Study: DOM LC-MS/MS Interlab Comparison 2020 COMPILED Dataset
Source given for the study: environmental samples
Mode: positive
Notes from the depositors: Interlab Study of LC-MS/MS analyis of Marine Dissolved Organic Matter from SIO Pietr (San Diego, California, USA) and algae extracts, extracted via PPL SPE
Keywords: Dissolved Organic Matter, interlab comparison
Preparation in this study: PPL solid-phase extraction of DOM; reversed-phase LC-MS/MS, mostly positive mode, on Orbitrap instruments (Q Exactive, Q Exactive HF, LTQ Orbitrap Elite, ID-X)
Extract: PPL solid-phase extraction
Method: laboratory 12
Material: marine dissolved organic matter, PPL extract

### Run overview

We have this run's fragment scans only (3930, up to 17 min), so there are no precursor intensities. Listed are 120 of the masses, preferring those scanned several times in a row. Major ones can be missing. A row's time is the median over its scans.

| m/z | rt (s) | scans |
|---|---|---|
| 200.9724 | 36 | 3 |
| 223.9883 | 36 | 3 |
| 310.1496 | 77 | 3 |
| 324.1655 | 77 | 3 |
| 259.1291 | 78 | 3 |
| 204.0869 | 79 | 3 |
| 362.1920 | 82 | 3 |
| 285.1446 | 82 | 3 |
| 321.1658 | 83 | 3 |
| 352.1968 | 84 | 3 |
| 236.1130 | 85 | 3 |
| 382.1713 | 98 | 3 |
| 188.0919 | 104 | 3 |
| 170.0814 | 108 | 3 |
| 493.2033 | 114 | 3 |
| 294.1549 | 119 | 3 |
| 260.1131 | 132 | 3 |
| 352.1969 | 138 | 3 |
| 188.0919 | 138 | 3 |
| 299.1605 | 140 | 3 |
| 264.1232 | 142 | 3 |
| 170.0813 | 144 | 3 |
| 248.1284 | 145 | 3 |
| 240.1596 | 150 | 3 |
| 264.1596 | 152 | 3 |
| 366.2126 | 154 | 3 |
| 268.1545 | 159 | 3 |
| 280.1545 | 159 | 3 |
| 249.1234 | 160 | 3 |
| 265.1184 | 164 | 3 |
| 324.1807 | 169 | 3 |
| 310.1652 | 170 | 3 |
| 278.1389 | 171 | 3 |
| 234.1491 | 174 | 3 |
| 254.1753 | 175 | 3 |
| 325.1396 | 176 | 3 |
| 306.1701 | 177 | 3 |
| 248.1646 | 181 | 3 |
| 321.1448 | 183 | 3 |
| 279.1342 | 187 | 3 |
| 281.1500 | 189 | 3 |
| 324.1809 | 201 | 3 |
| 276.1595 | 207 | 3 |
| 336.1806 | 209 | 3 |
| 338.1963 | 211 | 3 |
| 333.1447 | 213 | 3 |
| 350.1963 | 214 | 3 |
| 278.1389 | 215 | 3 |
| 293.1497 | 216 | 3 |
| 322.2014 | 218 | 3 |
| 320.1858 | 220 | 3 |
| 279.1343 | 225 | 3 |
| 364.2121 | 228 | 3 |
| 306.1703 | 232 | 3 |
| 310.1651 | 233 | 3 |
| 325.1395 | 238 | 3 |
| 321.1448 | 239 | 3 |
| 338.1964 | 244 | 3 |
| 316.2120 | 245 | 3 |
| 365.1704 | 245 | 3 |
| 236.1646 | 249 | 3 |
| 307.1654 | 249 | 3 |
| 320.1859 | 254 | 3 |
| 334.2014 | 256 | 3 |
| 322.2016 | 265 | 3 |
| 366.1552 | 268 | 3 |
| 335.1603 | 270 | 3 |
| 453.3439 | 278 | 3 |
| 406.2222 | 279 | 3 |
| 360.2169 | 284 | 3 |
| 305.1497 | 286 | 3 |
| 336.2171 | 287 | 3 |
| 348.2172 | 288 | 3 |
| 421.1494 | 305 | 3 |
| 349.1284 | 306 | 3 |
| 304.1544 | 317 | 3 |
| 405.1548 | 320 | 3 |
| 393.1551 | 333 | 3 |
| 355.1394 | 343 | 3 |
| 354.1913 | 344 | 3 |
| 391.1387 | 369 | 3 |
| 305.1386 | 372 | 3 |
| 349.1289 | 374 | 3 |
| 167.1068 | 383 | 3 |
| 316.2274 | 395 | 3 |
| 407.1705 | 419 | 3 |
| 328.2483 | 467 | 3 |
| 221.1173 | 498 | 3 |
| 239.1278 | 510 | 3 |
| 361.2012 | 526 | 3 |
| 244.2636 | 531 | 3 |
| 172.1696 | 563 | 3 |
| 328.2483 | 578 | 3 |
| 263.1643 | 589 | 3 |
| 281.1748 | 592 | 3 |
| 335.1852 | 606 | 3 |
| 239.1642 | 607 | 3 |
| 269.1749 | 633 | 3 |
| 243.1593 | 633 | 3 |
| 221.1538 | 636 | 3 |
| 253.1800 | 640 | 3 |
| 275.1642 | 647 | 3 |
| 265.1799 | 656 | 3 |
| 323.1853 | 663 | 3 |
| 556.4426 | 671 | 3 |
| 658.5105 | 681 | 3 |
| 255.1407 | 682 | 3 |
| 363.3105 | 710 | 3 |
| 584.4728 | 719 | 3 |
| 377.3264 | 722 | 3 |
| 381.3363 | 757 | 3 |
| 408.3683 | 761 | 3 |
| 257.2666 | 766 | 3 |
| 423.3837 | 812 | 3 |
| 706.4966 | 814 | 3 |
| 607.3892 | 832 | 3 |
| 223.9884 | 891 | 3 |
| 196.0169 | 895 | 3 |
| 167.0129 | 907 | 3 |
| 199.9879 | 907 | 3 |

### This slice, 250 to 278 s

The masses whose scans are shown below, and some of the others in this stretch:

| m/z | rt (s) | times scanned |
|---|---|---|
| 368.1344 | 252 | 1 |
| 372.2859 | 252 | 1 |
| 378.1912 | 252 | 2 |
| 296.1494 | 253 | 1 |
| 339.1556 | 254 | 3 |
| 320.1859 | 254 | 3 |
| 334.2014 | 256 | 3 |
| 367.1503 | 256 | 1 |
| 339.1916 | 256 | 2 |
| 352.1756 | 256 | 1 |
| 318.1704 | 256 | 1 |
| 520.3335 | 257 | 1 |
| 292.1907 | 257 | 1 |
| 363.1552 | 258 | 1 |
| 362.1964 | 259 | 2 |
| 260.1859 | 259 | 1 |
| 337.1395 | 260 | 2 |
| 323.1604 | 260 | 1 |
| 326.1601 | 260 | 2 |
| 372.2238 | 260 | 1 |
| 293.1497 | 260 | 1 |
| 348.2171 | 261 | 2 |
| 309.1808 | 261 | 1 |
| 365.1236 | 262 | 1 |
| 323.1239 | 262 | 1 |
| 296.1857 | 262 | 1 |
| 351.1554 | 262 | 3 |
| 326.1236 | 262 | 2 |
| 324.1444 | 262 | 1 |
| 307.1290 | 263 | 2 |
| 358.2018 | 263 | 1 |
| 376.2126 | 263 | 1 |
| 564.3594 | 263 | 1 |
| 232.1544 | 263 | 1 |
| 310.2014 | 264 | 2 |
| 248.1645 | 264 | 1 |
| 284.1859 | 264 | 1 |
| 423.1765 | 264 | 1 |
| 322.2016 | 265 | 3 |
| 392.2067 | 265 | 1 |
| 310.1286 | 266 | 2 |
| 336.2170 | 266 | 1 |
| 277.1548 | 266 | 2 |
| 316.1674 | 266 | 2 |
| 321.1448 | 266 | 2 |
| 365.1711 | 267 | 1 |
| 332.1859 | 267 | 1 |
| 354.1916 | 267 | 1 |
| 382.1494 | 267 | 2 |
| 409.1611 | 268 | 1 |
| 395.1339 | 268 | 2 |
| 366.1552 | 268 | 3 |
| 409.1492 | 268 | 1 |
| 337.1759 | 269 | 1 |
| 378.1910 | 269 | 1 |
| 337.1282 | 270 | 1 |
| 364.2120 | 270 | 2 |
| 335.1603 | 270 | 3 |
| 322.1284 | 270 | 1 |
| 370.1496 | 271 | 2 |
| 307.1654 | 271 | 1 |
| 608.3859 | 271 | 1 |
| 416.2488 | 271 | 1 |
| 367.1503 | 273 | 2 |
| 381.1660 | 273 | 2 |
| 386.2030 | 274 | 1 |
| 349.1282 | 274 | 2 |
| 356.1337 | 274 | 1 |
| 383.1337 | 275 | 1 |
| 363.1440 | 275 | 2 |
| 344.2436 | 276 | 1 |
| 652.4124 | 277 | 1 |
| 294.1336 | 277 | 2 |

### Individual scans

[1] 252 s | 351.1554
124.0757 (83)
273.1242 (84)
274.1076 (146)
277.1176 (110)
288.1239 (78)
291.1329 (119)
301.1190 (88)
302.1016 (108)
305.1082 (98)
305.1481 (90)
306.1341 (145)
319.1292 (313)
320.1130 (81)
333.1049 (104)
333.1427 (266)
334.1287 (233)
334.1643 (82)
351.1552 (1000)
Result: The ion is C17H23N2O6+.
Assigned peaks: 351.1552: C17H23N2O6+ (precursor); 334.1287: C17H20NO6+; 320.1130: C16H18NO6+; 319.1292: C16H19N2O5+; 306.1341: C16H20NO5+; 301.1190: C16H17N2O4+; 288.1239: C16H18NO4+; 274.1076: C15H16NO4+; 273.1242: C15H17N2O3+; 124.0757: C7H10NO+

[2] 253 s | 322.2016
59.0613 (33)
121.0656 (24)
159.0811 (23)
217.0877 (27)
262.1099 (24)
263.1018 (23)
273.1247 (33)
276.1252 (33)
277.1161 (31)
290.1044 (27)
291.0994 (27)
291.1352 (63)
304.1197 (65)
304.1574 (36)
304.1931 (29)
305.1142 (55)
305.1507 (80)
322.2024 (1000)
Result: Tentative composition C18H28NO4+.

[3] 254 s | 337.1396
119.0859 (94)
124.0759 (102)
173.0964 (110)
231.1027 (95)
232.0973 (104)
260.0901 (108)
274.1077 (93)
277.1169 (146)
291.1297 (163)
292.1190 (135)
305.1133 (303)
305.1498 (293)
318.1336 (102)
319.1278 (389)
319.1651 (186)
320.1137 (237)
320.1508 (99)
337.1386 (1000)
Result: Tentative composition C16H21N2O6+.
Assigned peaks: 337.1386: C16H21N2O6+ (precursor); 320.1137: C16H18NO6+; 305.1133: C15H17N2O5+; 292.1190: C15H18NO5+; 274.1077: C15H16NO4+; 232.0973: C13H14NO3+; 231.1027: C14H15O3+; 173.0964: C12H13O+; 124.0759: C7H10NO+; 119.0859: C9H11+

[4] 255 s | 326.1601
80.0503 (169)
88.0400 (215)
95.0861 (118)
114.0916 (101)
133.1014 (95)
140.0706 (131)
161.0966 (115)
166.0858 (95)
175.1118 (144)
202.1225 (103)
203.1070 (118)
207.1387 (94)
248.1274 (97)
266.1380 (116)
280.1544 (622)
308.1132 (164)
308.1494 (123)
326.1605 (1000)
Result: C16H24NO6+; most likely C16H23NO6 as [M+H]+. No structure assigned. Likely class: Carboxylic acids and derivatives.
Structure candidates for C16H23NO6 [M+H]+, most likely first: COC(=O)CC1C(C(C)=CC=CC(C)C(=O)O)CNC1C(=O)O (in silico): 0.09; CC(=CC=CC(C)(C)C(=O)O)C1CNC(C(=O)O)C1CC(=O)O: 0.06; COC(=O)C(C)C=CC=C(C)C1CNC(C(=O)O)C1CC(=O)O (in silico): 0.03; other: 0.82
Assigned peaks: 326.1605: C16H24NO6+ (precursor); 308.1494: C16H22NO5+; 280.1544: C15H22NO4+; 207.1387: C13H19O2+; 203.1070: C13H15O2+; 202.1225: C13H16NO+; 175.1118: C12H15O+; 161.0966: C11H13O+; 140.0706: C7H10NO2+; 114.0916: C6H12NO+; 95.0861: C7H11+; 88.0400: C3H6NO2+; 80.0503: C5H6N+

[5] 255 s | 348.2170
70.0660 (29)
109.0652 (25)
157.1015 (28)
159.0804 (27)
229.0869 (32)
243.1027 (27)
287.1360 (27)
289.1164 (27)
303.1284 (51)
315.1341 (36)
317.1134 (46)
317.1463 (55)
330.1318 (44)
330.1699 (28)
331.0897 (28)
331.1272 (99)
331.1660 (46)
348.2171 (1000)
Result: Tentative composition C20H30NO4+.

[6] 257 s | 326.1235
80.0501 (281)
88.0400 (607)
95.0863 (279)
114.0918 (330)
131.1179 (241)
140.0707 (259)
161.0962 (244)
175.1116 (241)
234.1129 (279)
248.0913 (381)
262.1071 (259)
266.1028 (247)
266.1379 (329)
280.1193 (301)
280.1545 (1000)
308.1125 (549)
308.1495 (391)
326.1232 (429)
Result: C15H20NO7+; most likely C15H19NO7 as [M+H]+. No structure assigned.
Structure candidates for C15H19NO7 [M+H]+, most likely first: O=C(O)CCCC(NC(Cc1ccc(O)cc1)C(=O)O)C(=O)O: 0.10; other: 0.90
Assigned peaks: 326.1232: C15H20NO7+ (precursor); 280.1193: C14H18NO5+; 266.1028: C13H16NO5+; 234.1129: C13H16NO3+; 175.1116: C12H15O+; 161.0962: C11H13O+; 140.0707: C7H10NO2+; 114.0918: C6H12NO+; 95.0863: C7H11+; 88.0400: C3H6NO2+; 80.0501: C5H6N+

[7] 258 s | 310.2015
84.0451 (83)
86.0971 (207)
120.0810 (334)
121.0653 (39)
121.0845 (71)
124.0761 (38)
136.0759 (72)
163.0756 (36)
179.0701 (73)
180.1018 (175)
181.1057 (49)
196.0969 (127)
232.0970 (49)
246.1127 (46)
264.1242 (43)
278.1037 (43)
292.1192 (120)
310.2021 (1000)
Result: The ion is C17H28NO4+.
Assigned peaks: 310.2021: C17H28NO4+ (precursor); 196.0969: C10H14NO3+; 180.1018: C10H14NO2+; 179.0701: C10H11O3+; 163.0756: C10H11O2+; 136.0759: C8H10NO+; 124.0761: C7H10NO+; 121.0653: C8H9O+; 120.0810: C8H10N+; 86.0971: C5H12N+; 84.0451: C4H6NO+

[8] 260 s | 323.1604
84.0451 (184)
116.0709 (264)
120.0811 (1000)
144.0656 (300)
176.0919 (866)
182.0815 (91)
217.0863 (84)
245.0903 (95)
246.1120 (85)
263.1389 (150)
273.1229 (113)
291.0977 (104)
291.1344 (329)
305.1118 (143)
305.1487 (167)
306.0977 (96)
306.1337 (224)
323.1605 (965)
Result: Tentatively COC(=O)CCC(NC(=O)C(N)Cc1ccccc1)C(=O)OC or a related isomer (C16H22N2O5, [M+H]+). Likely class: Carboxylic acids and derivatives.
Structure candidates for C16H22N2O5 [M+H]+, most likely first: COC(=O)CCC(NC(=O)C(N)Cc1ccccc1)C(=O)OC: 0.50; other: 0.50
Assigned peaks: 323.1605: C16H23N2O5+ (precursor); 306.1337: C16H20NO5+; 291.1344: C15H19N2O4+; 263.1389: C14H19N2O3+; 217.0863: C13H13O3+; 182.0815: C9H12NO3+; 176.0919: C7H14NO4+; 144.0656: C6H10NO3+; 120.0811: C8H10N+; 116.0709: C5H10NO2+; 84.0451: C4H6NO+

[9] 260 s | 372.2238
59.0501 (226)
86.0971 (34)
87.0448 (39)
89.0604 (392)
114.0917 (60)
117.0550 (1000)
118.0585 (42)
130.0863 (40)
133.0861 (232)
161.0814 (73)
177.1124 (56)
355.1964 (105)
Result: Likely COC(=O)COCCOCCOCCOCCOCCOCCO (C15H30O9, [M+NH4]+). Likely class: Carboxylic acids and derivatives.
Structure candidates for C15H30O9 [M+NH4]+, most likely first: COC(=O)COCCOCCOCCOCCOCCOCCO: 0.71; O=C(O)CCOCCOCCOCCOCCOCCOCCO: 0.05; other: 0.24
Assigned peaks: 355.1964: C15H31O9+; 177.1124: C8H17O4+ (*CCOCCOCCOCCO); 161.0814: C7H13O4+; 117.0550: C5H9O3+; 89.0604: C4H9O2+ (*CCOCCO); 59.0501: C3H7O+

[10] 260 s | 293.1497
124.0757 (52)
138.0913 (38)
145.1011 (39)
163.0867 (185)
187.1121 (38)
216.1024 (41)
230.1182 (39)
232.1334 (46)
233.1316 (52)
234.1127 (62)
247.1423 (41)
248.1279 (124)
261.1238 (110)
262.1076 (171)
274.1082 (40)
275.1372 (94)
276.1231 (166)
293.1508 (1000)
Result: The ion is C15H21N2O4+.
Assigned peaks: 293.1508: C15H21N2O4+ (precursor); 276.1231: C15H18NO4+; 262.1076: C14H16NO4+; 261.1238: C14H17N2O3+; 234.1127: C13H16NO3+; 232.1334: C14H18NO2+; 230.1182: C14H16NO2+; 216.1024: C13H14NO2+; 187.1121: C13H15O+; 163.0867: C9H11N2O+; 145.1011: C11H13+; 138.0913: C8H12NO+; 124.0757: C7H10NO+

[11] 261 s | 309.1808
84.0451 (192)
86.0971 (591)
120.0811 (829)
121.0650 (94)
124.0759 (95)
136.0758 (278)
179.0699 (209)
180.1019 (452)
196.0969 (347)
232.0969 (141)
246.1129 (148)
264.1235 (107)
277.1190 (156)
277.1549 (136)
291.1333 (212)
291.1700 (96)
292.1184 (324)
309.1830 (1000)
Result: C16H25N2O4+; most likely C16H24N2O4 as [M+H]+. No structure assigned. Likely class: Carboxylic acids and derivatives.
Assigned peaks: 309.1830: C16H25N2O4+ (precursor); 277.1549: C15H21N2O3+; 264.1235: C14H18NO4+; 246.1129: C14H16NO3+; 232.0969: C13H14NO3+; 196.0969: C10H14NO3+; 180.1019: C10H14NO2+; 179.0699: C10H11O3+; 136.0758: C8H10NO+; 124.0759: C7H10NO+; 121.0650: C8H9O+; 120.0811: C8H10N+; 86.0971: C5H12N+; 84.0451: C4H6NO+

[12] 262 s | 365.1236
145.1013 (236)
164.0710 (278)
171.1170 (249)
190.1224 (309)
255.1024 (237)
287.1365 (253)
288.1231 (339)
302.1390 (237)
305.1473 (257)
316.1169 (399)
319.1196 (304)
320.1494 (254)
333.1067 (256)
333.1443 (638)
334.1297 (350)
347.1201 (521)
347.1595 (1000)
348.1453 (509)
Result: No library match. Formula: undetermined. Neutral losses: CH2O2 to 319.1196. Fragments with one fitting formula: 171.1170 C13H15+, 145.1013 C11H13+.

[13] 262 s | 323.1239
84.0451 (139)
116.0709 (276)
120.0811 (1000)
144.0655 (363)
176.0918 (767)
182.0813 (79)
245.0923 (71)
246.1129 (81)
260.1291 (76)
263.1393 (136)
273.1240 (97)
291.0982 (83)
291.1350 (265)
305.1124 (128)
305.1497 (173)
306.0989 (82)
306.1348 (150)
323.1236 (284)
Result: C15H19N2O6+; most likely C15H18N2O6 as [M+H]+. No structure assigned. Likely class: Carboxylic acids and derivatives.
Assigned peaks: 323.1236: C15H19N2O6+ (precursor); 306.0989: C15H16NO6+; 291.0982: C14H15N2O5+; 246.1129: C14H16NO3+; 245.0923: C13H13N2O3+; 182.0813: C9H12NO3+; 176.0918: C7H14NO4+; 144.0655: C6H10NO3+; 120.0811: C8H10N+; 116.0709: C5H10NO2+; 84.0451: C4H6NO+

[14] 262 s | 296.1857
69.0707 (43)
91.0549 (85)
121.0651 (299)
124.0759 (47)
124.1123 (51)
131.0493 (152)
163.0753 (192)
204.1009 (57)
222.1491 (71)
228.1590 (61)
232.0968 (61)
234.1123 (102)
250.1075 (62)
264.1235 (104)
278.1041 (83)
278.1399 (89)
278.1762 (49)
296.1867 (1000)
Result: C16H26NO4+; most likely C16H25NO4 as [M+H]+. No structure assigned.
Assigned peaks: 296.1867: C16H26NO4+ (precursor); 278.1762: C16H24NO3+; 234.1123: C13H16NO3+; 222.1491: C13H20NO2+; 163.0753: C10H11O2+; 131.0493: C9H7O+; 124.1123: C8H14N+; 124.0759: C7H10NO+; 121.0651: C8H9O+; 91.0549: C7H7+; 69.0707: C5H9+

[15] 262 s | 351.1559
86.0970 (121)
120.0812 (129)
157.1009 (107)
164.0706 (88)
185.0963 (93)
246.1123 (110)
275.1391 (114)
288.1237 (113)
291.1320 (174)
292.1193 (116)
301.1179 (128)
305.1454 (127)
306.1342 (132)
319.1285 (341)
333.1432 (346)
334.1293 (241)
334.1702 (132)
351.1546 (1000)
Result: The ion is C17H23N2O6+.
Assigned peaks: 351.1546: C17H23N2O6+ (precursor); 334.1293: C17H20NO6+; 306.1342: C16H20NO5+; 292.1193: C15H18NO5+; 288.1237: C16H18NO4+; 275.1391: C15H19N2O3+; 185.0963: C13H13O+; 164.0706: C9H10NO2+; 157.1009: C12H13+; 120.0812: C8H10N+; 86.0970: C5H12N+

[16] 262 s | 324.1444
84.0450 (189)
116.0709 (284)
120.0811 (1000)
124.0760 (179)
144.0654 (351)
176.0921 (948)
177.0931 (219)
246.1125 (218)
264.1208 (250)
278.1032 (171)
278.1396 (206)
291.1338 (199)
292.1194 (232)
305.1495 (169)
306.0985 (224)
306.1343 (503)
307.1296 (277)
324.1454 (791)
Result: C16H22NO6+; most likely C16H21NO6 as [M+H]+. No structure assigned.
Assigned peaks: 324.1454: C16H22NO6+ (precursor); 306.1343: C16H20NO5+; 292.1194: C15H18NO5+; 278.1396: C15H20NO4+; 278.1032: C14H16NO5+; 246.1125: C14H16NO3+; 176.0921: C7H14NO4+; 144.0654: C6H10NO3+; 124.0760: C7H10NO+; 120.0811: C8H10N+; 116.0709: C5H10NO2+; 84.0450: C4H6NO+

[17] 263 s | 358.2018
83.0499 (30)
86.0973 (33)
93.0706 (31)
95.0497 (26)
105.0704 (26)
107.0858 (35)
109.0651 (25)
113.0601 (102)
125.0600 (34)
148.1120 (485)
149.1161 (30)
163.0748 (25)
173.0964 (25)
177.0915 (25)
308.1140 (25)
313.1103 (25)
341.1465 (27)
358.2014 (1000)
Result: Tentative composition C21H28NO4+.
Assigned peaks: 358.2014: C21H28NO4+ (precursor); 177.0915: C11H13O2+; 173.0964: C12H13O+; 148.1120: C10H14N+; 125.0600: C7H9O2+; 113.0601: C6H9O2+; 109.0651: C7H9O+; 107.0858: C8H11+; 105.0704: C8H9+; 95.0497: C6H7O+; 93.0706: C7H9+; 86.0973: C5H12N+; 83.0499: C5H7O+

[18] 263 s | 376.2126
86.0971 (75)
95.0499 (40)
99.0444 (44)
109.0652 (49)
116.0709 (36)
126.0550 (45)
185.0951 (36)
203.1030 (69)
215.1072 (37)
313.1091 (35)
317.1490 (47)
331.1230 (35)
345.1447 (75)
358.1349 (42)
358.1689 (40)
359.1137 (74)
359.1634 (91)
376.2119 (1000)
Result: Tentative composition C21H30NO5+. This scan alone may not settle the call.

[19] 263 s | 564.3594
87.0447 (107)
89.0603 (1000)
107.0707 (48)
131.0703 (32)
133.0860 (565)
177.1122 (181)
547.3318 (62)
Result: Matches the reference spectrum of dodecaethylene glycol. Formula C24H50O13, ion [M+NH4]+, structure OCCOCCOCCOCCOCCOCCOCCOCCOCCOCCOCCOCCO. Belongs to Organic oxygen compounds / Organooxygen compounds.
Assigned peaks: 177.1122: C8H17O4+ (*CCOCCOCCOCCO); 131.0703: C6H11O3+; 89.0603: C4H9O2+ (*CCOCCO); 87.0447: C4H7O2+

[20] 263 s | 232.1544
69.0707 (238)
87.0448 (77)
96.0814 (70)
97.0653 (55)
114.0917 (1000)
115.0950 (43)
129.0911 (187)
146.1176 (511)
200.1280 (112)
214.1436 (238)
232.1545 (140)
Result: The ion is C11H22NO4+. Likely class: Fatty Acyls.
Assigned peaks: 232.1545: C11H22NO4+ (precursor); 214.1436: C11H20NO3+; 200.1280: C10H18NO3+; 146.1176: C7H16NO2+; 129.0911: C7H13O2+; 114.0917: C6H12NO+; 97.0653: C6H9O+; 96.0814: C6H10N+; 87.0448: C4H7O2+; 69.0707: C5H9+

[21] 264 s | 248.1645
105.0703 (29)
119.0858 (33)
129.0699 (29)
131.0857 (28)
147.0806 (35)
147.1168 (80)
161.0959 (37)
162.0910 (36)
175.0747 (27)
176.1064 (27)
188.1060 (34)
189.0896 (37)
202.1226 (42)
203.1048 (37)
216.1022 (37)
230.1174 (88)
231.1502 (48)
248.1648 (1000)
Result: Tentative composition C15H22NO2+.
Structure candidates for C15H18O2 [M+NH4]+, most likely first: Dehydrocostus lactone, C=C1C(=O)OC2C1CCC(=C)C1CCC(=C)C12: 0.10; Eremanthin, C=C1C(=O)OC2C1CC=C(C)C1CCC(=C)C12: 0.04; C=C(C=O)C1CCC(=C)C2CC(=O)C(=C)C2C1: 0.04; other: 0.82
Assigned peaks: 248.1648: C15H22NO2+ (precursor); 202.1226: C13H16NO+; 162.0910: C10H12NO+; 161.0959: C11H13O+; 147.1168: C11H15+; 147.0806: C10H11O+; 131.0857: C10H11+; 129.0699: C10H9+; 119.0858: C9H11+; 105.0703: C8H9+

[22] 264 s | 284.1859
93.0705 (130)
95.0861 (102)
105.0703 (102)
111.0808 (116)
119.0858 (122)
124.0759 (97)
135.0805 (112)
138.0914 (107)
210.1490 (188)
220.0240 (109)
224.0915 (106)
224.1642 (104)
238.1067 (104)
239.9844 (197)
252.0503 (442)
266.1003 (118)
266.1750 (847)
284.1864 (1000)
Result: The ion is C15H26NO4+.
Assigned peaks: 284.1864: C15H26NO4+ (precursor); 266.1750: C15H24NO3+; 210.1490: C12H20NO2+; 138.0914: C8H12NO+; 135.0805: C9H11O+; 124.0759: C7H10NO+; 119.0858: C9H11+; 111.0808: C7H11O+; 105.0703: C8H9+; 95.0861: C7H11+; 93.0705: C7H9+

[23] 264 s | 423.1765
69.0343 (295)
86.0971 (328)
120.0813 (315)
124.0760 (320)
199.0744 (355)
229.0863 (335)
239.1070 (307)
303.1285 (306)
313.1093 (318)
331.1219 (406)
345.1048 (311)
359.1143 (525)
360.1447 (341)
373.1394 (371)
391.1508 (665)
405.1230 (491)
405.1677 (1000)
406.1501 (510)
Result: Tentative composition C20H27N2O8+.
Assigned peaks: 406.1501: C20H24NO8+; 405.1677: C20H25N2O7+; 391.1508: C19H23N2O7+; 373.1394: C19H21N2O6+; 360.1447: C19H22NO6+; 359.1143: C19H19O7+; 239.1070: C16H15O2+; 229.0863: C14H13O3+; 124.0760: C7H10NO+; 120.0813: C8H10N+; 86.0971: C5H12N+; 69.0343: C4H5O+

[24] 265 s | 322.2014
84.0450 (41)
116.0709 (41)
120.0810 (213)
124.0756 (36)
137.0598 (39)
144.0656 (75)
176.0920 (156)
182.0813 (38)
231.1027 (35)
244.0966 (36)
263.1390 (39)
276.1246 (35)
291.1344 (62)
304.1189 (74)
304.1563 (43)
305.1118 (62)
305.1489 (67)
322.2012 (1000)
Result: Tentative composition C18H28NO4+.
Assigned peaks: 322.2012: C18H28NO4+ (precursor); 182.0813: C9H12NO3+; 176.0920: C7H14NO4+; 144.0656: C6H10NO3+; 137.0598: C8H9O2+; 124.0756: C7H10NO+; 120.0810: C8H10N+; 116.0709: C5H10NO2+; 84.0450: C4H6NO+

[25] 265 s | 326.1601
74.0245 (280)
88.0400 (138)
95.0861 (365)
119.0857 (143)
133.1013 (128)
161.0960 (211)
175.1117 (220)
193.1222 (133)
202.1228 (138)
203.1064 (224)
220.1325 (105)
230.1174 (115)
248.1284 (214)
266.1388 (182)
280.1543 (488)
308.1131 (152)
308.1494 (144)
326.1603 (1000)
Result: The ion is C16H24NO6+.
Assigned peaks: 326.1603: C16H24NO6+ (precursor); 308.1494: C16H22NO5+; 280.1543: C15H22NO4+; 266.1388: C14H20NO4+; 248.1284: C14H18NO3+; 230.1174: C14H16NO2+; 203.1064: C13H15O2+; 202.1228: C13H16NO+; 193.1222: C12H17O2+; 175.1117: C12H15O+; 161.0960: C11H13O+; 119.0857: C9H11+; 95.0861: C7H11+; 88.0400: C3H6NO2+; 74.0245: C2H4NO2+

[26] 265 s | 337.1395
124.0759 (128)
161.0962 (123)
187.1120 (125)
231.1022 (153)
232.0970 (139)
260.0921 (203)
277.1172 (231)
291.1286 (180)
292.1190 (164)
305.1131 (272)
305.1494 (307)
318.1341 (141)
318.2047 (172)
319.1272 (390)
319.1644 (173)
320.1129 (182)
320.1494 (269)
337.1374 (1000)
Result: Tentative composition C16H21N2O6+.
Assigned peaks: 337.1374: C16H21N2O6+ (precursor); 320.1129: C16H18NO6+; 305.1131: C15H17N2O5+; 292.1190: C15H18NO5+; 260.0921: C14H14NO4+; 232.0970: C13H14NO3+; 231.1022: C14H15O3+; 187.1120: C13H15O+; 161.0962: C11H13O+; 124.0759: C7H10NO+

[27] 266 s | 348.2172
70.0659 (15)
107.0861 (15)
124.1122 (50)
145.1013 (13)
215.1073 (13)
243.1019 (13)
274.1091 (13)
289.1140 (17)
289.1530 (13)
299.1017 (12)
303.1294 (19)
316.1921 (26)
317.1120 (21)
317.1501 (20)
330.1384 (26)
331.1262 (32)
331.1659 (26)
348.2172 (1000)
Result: The ion is C20H30NO4+.
Assigned peaks: 348.2172: C20H30NO4+ (precursor); 316.1921: C19H26NO3+; 215.1073: C14H15O2+; 145.1013: C11H13+; 124.1122: C8H14N+; 107.0861: C8H11+; 70.0659: C4H8N+

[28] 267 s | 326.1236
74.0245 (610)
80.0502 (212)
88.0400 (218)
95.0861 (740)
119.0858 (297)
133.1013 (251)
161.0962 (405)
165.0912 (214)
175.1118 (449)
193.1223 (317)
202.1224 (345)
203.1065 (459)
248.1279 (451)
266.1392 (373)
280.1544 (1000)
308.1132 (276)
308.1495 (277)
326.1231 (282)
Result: Tentative composition C15H20NO7+.
Assigned peaks: 326.1231: C15H20NO7+ (precursor); 308.1132: C15H18NO6+; 203.1065: C13H15O2+; 202.1224: C13H16NO+; 193.1223: C12H17O2+; 175.1118: C12H15O+; 165.0912: C10H13O2+; 161.0962: C11H13O+; 119.0858: C9H11+; 95.0861: C7H11+; 88.0400: C3H6NO2+; 80.0502: C5H6N+; 74.0245: C2H4NO2+

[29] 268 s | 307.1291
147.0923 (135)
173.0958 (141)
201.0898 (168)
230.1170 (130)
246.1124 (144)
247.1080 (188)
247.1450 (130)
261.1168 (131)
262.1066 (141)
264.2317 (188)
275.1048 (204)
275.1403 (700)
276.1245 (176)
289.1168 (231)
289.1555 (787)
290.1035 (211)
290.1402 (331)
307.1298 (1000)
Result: The ion is C15H19N2O5+. This scan alone may not settle the call.

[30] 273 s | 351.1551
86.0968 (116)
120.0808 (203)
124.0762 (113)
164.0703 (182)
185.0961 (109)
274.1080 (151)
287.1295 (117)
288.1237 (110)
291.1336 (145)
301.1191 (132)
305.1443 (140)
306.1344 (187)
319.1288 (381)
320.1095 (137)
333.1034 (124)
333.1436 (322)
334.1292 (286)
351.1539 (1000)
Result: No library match. Formula: undetermined. Neutral losses: NH3 to 334.1292, CH4O to 319.1288, CH3NO to 306.1344, C2H4O2 to 291.1336. Fragments with one fitting formula: 124.0762 C7H10NO+, 120.0808 C8H10N+, 86.0968 C5H12N+. Possible markers: 120.0808 (phenylalanine immonium), 86.0968 (leucine or isoleucine immonium).

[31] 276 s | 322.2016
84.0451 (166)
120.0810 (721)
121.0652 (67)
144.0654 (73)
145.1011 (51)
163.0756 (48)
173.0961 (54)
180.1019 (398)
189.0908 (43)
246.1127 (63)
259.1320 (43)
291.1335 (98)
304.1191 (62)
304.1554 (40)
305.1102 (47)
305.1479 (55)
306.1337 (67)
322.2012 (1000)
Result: C18H28NO4+; most likely C18H27NO4 as [M+H]+. No structure assigned. Likely class: Carboxylic acids and derivatives.
Assigned peaks: 322.2012: C18H28NO4+ (precursor); 189.0908: C12H13O2+; 180.1019: C10H14NO2+; 173.0961: C12H13O+; 163.0756: C10H11O2+; 145.1011: C11H13+; 144.0654: C6H10NO3+; 121.0652: C8H9O+; 120.0810: C8H10N+; 84.0451: C4H6NO+

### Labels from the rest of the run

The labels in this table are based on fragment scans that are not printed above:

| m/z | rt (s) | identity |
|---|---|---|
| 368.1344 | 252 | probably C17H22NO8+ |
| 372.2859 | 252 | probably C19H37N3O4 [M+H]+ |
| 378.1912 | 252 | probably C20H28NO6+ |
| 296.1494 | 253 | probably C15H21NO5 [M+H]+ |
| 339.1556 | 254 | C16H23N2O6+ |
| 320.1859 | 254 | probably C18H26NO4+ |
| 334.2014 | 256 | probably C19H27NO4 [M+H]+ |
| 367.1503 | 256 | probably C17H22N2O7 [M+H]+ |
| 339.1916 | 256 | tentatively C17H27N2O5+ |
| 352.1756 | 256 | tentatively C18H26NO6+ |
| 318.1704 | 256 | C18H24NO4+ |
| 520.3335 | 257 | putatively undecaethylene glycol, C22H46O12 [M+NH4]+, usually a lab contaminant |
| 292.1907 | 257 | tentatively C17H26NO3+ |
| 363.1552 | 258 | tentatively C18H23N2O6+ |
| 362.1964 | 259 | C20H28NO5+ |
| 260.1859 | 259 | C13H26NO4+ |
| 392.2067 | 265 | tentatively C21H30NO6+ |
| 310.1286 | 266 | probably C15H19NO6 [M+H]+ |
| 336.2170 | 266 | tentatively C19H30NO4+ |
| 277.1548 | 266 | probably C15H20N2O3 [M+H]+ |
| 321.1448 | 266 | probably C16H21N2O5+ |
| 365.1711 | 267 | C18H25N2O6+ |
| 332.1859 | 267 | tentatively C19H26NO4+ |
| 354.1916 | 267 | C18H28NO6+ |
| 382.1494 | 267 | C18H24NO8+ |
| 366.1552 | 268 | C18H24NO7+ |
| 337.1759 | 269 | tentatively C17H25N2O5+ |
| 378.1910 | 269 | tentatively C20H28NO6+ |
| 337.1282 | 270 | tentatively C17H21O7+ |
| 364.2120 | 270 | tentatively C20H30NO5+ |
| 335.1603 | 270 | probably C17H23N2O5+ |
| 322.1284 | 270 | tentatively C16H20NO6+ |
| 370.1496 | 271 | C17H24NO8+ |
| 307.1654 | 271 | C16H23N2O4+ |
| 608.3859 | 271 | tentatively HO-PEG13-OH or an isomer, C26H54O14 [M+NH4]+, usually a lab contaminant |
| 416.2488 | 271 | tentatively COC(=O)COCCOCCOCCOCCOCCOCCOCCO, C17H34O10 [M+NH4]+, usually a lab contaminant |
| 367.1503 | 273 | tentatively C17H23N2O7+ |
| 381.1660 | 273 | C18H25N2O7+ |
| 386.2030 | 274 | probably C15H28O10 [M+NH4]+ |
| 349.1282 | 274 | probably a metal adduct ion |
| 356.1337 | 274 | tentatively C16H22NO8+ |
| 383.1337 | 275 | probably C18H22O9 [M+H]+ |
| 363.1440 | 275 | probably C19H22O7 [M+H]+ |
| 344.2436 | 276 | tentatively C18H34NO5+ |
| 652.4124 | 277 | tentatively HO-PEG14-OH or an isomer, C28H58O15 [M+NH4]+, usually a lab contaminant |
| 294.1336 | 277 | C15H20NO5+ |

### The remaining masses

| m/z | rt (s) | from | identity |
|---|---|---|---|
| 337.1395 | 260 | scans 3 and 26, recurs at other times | tentatively C16H21N2O6+ (perhaps background, or a peak's tail) |
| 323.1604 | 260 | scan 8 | tentatively COC(=O)CCC(NC(=O)C(N)Cc1ccccc1)C(=O)OC or an isomer, C16H22N2O5 [M+H]+ |
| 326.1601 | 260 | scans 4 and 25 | probably C16H23NO6 [M+H]+ |
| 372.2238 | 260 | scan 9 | likely COC(=O)COCCOCCOCCOCCOCCOCCO, C15H30O9 [M+NH4]+, usually a lab contaminant |
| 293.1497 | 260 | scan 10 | C15H21N2O4+ |
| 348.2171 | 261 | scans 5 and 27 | tentatively C20H30NO4+ |
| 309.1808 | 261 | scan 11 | probably C16H24N2O4 [M+H]+ |
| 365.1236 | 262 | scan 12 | unassigned |
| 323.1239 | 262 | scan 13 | probably C15H18N2O6 [M+H]+ |
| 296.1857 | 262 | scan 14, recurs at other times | probably C16H25NO4 [M+H]+ (perhaps background, or a peak's tail) |
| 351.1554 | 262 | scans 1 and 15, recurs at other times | C17H23N2O6+ (perhaps background, or a peak's tail) |
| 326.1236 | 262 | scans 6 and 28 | probably C15H19NO7 [M+H]+ |
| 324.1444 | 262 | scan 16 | probably C16H21NO6 [M+H]+ |
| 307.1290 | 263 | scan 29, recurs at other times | probably C15H19N2O5+ (perhaps background, or a peak's tail) |
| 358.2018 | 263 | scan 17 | tentatively C21H28NO4+ |
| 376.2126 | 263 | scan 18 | tentatively C21H30NO5+ |
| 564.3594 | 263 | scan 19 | putatively dodecaethylene glycol, C24H50O13 [M+NH4]+, usually a lab contaminant |
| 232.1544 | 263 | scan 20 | C11H22NO4+ |
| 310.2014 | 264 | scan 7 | C17H28NO4+ |
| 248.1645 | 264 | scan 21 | tentatively C15H22NO2+ |
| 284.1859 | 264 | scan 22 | C15H26NO4+ |
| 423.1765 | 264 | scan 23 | tentatively C20H27N2O8+ |
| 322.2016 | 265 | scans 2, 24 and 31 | probably C18H27NO4 [M+H]+ |
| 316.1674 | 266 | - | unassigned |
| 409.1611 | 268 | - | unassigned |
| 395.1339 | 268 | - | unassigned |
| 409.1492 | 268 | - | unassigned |